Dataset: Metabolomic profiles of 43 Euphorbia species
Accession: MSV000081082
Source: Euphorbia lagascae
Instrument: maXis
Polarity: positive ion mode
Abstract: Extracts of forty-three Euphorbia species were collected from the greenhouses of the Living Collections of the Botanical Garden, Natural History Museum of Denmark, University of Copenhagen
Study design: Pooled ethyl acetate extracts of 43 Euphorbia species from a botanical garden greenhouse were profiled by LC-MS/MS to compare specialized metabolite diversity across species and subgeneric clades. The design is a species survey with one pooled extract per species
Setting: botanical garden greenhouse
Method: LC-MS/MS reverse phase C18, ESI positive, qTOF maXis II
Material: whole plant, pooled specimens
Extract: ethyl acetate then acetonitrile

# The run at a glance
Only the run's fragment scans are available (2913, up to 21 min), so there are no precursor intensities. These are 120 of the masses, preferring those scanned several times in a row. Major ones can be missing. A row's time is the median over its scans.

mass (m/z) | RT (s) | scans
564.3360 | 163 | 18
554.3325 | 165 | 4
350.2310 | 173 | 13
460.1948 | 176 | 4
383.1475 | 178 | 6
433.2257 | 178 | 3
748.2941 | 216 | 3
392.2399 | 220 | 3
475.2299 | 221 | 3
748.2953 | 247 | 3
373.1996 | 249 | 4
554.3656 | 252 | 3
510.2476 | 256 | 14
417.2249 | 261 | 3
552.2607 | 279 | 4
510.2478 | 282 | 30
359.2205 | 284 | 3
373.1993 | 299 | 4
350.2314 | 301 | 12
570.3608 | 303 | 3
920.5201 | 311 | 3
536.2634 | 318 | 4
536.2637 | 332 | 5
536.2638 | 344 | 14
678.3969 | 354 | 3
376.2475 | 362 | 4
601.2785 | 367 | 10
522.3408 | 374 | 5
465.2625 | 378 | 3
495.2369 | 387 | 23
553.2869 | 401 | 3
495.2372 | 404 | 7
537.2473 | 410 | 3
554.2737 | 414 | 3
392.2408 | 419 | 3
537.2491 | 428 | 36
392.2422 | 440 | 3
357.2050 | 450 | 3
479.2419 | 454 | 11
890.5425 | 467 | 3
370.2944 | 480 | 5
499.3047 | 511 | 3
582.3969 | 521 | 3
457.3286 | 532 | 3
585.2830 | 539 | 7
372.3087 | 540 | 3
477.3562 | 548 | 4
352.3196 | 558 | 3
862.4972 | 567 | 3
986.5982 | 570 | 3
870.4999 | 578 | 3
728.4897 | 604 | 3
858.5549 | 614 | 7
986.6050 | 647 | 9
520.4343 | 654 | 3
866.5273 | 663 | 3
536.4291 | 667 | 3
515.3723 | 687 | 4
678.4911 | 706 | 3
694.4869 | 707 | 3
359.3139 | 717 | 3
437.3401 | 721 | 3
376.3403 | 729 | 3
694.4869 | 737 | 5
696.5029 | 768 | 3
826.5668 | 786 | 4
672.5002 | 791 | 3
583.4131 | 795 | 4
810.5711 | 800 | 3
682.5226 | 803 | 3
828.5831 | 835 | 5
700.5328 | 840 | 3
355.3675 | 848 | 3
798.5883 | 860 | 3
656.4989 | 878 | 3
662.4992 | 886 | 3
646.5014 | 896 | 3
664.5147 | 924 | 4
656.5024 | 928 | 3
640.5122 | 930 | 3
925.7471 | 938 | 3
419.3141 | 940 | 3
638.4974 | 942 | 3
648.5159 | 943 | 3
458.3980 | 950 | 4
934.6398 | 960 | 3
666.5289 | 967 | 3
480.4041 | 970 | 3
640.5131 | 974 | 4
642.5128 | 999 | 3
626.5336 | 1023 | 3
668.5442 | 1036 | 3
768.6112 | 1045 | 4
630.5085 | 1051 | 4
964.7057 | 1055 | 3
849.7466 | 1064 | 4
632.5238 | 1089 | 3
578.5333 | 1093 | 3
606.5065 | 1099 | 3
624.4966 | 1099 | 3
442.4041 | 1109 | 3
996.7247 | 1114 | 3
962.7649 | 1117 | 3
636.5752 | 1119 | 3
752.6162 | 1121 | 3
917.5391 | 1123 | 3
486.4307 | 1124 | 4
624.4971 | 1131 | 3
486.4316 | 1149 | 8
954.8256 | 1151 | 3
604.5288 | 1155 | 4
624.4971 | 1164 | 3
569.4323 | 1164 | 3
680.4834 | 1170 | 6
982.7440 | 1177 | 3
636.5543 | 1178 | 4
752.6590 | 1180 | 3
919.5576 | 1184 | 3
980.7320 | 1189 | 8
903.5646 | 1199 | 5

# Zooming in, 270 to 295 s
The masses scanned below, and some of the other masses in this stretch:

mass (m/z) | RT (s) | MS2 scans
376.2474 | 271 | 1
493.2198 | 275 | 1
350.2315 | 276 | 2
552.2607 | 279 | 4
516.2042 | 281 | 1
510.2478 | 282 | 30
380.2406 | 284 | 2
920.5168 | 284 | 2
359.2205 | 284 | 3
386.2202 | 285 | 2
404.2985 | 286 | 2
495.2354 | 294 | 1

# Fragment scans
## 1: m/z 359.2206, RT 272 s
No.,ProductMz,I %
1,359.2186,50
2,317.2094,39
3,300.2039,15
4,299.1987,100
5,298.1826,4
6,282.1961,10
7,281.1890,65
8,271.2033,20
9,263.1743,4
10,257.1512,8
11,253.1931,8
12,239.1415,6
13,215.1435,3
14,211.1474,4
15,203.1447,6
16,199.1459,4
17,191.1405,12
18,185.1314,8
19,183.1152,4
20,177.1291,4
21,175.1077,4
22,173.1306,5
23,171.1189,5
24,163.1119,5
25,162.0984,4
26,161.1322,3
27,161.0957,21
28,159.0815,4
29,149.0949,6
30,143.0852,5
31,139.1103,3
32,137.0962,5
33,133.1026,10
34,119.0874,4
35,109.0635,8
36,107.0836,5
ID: Ion formula C22H31O4+; adduct and structure open. Class: Prenol lipids.
Annotated peaks: 109.0635: C7H9O+ | 143.0852: C11H11+ | 149.0949: C10H13O+ | 161.0957: C11H13O+ | 173.1306: C13H17+ | 185.1314: C14H17+ | 191.1405: C13H19O+ | 199.1459: C15H19+ | 239.1415: C17H19O+ | 253.1931: C19H25+ | 257.1512: C17H21O2+ | 271.2033: C19H27O+ (C3H4O3 lost) | 281.1890: C20H25O+ (C2H6O3 lost) | 299.1987: C20H27O2+ (C2H4O2 lost) | 317.2094: C20H29O3+ (C2H2O lost) | 359.2186: C22H31O4+ precursor

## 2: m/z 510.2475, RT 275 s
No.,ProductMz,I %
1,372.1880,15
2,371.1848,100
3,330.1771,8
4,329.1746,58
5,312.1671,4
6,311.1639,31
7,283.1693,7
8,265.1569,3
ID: Ion formula C29H36NO7+; adduct and structure open.
Annotated peaks: 311.1639: C23H21N+• | 329.1746: C23H23NO+• | 371.1848: C25H25NO2+•

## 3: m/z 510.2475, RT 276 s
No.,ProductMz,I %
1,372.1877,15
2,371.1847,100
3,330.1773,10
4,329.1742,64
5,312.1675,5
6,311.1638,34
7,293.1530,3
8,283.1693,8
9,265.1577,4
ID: Ion formula C29H36NO7+; adduct and structure open.
Annotated peaks: 311.1638: C23H21N+• | 329.1742: C23H23NO+• | 371.1847: C25H25NO2+•

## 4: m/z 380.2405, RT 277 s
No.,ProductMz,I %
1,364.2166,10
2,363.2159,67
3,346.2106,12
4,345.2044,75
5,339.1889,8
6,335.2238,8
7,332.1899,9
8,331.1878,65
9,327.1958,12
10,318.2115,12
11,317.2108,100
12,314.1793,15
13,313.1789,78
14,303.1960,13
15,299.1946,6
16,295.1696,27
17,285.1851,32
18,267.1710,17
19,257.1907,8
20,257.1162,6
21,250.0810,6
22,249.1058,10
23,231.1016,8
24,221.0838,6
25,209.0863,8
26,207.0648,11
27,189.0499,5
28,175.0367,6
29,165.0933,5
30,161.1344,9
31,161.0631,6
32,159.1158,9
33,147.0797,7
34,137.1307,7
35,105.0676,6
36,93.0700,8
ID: Low-mass fragments fit 159.1158 C12H15+, 137.1307 C10H17+, 93.0700 C7H9+.

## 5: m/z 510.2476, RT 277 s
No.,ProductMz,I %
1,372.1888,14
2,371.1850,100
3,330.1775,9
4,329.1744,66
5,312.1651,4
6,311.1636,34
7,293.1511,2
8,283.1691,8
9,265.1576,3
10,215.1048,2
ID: Ion formula C29H36NO7+; adduct and structure open.
Annotated peaks: 311.1636: C23H21N+• | 329.1744: C23H23NO+• | 371.1850: C25H25NO2+•

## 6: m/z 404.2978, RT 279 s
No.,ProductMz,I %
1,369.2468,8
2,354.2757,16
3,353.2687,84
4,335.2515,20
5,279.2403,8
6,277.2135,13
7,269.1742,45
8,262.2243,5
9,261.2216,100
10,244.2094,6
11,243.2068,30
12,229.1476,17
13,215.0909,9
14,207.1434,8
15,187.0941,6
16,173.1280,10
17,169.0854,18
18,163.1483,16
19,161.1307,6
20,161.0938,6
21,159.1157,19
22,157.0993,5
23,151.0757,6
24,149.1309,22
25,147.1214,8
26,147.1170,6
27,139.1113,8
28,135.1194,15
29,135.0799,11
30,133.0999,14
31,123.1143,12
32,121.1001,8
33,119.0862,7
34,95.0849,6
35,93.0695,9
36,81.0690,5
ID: Low-mass fragments fit 169.0854 C9H13O3+, 159.1157 C12H15+, 157.0993 C12H13+, 139.1113 C9H15O+, 135.0799 C9H11O+, 95.0849 C7H11+, 93.0695 C7H9+, 81.0690 C6H9+.

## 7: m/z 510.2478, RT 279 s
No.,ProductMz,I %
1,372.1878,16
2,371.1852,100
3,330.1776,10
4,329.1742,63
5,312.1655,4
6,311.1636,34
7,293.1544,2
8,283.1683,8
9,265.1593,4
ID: Ion formula C29H36NO7+; adduct and structure open.
Annotated peaks: 283.1683: C19H23O2+ | 311.1636: C23H21N+• | 329.1742: C23H23NO+• | 371.1852: C25H25NO2+•

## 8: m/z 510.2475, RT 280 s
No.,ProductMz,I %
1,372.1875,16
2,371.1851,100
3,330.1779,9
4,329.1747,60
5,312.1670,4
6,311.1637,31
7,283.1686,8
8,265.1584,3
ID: Ion formula C29H36NO7+; adduct and structure open.
Annotated peaks: 283.1686: C19H23O2+ | 311.1637: C23H21N+• | 329.1747: C23H23NO+• | 371.1851: C25H25NO2+•

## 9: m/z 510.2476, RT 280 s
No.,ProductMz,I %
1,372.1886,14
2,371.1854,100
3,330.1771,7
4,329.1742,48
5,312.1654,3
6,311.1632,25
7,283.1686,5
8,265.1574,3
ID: Ion formula C29H36NO7+; adduct and structure open.
Annotated peaks: 283.1686: C19H23O2+ | 311.1632: C20H23O3+ | 329.1742: C23H23NO+• | 371.1854: C25H25NO2+•

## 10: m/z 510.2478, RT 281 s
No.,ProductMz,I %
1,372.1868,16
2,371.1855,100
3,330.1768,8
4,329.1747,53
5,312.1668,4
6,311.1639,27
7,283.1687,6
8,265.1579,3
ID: Ion formula C29H36NO7+; adduct and structure open.
Annotated peaks: 283.1687: C19H23O2+ | 311.1639: C23H21N+• | 329.1747: C23H23NO+• | 371.1855: C25H25NO2+•

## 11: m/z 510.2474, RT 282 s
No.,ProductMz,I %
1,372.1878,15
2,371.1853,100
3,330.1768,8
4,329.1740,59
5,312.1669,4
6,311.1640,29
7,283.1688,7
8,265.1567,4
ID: Ion formula C29H36NO7+; adduct and structure open.
Annotated peaks: 311.1640: C23H21N+• | 329.1740: C20H25O4+ | 371.1853: C25H25NO2+•

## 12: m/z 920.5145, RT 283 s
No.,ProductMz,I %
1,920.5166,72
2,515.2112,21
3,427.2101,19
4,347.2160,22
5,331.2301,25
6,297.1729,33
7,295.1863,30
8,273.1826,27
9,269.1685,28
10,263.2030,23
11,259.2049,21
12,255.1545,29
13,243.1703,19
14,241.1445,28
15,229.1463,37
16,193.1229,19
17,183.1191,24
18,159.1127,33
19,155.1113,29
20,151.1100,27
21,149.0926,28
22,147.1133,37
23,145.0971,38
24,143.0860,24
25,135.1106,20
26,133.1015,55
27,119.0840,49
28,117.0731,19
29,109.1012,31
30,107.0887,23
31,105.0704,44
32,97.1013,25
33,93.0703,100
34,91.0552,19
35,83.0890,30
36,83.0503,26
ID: Best ion formula, uncertain: C45H78NO18+. This scan alone may not settle the call.

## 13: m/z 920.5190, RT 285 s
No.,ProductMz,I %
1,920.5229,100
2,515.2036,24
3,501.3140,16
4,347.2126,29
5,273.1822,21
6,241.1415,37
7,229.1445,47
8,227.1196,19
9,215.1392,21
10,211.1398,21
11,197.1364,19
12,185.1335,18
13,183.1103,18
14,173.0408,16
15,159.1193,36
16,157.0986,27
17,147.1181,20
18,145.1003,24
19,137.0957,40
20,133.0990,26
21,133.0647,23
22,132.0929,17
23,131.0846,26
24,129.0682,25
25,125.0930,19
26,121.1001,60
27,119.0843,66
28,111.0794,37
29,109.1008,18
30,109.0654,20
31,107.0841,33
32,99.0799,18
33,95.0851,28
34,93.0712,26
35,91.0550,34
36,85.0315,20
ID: Low-mass fragments fit 145.1003 C11H13+, 137.0957 C9H13O+, 131.0846 C10H11+, 129.0682 C10H9+, 119.0843 C9H11+, 109.1008 C8H13+, 107.0841 C8H11+, 99.0799 C6H11O+, 95.0851 C7H11+.

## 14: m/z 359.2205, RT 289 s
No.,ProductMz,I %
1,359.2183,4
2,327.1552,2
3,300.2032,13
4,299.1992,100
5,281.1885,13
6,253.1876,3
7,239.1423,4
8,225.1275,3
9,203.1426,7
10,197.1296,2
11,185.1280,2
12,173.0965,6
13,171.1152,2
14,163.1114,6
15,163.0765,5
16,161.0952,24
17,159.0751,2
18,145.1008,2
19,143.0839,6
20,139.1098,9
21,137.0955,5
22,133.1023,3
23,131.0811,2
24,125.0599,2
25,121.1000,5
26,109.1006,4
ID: Ion C22H31O4+, likely [M+H]+ of C22H30O4; structure open. Class: Prenol lipids.
Annotated peaks: 137.0955: C9H13O+ | 139.1098: C9H15O+ | 143.0839: C11H11+ | 161.0952: C11H13O+ | 163.1114: C11H15O+ | 203.1426: C14H19O+ | 281.1885: C20H25O+ (C2H6O3 lost) | 299.1992: C20H27O2+ (C2H4O2 lost) | 359.2183: C22H31O4+ precursor

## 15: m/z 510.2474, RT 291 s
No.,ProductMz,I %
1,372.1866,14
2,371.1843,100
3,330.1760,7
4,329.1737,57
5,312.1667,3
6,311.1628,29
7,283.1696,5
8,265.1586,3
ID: Ion C29H36NO7+, likely [M+NH4]+ of C29H32O7; structure open.
Chance of each structure for C29H32O7 [M+NH4]+: Anthoptilide D, CC(=O)OC1C(=O)C=C(C)C2CC3=C(C)C(=O)OC3C=C(C)CCC(OC(=O)c3ccccc3)C21C: 0.25 | other: 0.75
Annotated peaks: 311.1628: C20H23O3+ | 329.1737: C20H25O4+ | 371.1843: C22H27O5+

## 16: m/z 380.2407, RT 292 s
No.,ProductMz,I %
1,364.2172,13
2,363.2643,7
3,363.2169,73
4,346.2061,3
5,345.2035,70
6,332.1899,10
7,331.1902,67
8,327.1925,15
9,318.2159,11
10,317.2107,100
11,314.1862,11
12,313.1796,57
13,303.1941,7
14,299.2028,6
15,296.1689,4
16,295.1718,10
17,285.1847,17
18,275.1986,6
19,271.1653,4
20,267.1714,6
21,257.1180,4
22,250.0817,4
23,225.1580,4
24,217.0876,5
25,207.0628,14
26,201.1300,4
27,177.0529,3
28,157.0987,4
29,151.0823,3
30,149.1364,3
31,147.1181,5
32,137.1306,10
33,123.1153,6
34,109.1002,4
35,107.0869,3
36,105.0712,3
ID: Losses from the precursor: H2O + NH3 to 345.2035. Low-mass fragments fit 137.1306 C10H17+, 123.1153 C9H15+.

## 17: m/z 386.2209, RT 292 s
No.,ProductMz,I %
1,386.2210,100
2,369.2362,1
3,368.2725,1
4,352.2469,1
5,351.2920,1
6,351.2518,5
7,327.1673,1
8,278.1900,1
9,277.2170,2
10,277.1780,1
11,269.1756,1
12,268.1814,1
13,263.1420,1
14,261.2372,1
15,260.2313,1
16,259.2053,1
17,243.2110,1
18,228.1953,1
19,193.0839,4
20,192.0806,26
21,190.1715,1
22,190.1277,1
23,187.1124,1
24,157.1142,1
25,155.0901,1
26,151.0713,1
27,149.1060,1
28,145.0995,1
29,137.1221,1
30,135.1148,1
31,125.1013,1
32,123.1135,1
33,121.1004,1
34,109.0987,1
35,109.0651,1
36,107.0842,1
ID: Best ion formula, uncertain: C25H28N3O+.

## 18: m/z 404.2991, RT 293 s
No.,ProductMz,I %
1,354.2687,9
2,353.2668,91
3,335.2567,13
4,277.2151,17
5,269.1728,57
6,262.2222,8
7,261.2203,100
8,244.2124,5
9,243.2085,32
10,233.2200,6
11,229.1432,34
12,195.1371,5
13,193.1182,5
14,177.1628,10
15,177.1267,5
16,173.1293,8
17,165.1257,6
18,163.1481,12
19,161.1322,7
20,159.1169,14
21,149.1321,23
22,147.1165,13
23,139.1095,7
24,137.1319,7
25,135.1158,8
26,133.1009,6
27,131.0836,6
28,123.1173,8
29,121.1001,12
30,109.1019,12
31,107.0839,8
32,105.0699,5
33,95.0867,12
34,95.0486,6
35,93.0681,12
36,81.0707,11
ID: Ion C21H42NO6+, likely [M+NH4]+ of C21H38O6; structure open.

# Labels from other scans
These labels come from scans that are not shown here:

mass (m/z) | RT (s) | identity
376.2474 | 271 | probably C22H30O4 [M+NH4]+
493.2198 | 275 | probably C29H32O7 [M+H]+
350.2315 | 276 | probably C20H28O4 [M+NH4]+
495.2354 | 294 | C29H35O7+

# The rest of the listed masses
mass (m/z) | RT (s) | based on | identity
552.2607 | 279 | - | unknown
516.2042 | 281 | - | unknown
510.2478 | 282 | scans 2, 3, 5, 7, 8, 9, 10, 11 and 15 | probably C29H32O7 [M+NH4]+
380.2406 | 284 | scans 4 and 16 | unknown
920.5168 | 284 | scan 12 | tentatively C45H78NO18+
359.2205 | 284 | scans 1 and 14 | probably C22H30O4 [M+H]+
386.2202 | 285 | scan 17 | tentatively C25H28N3O+
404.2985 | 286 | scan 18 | probably C21H38O6 [M+NH4]+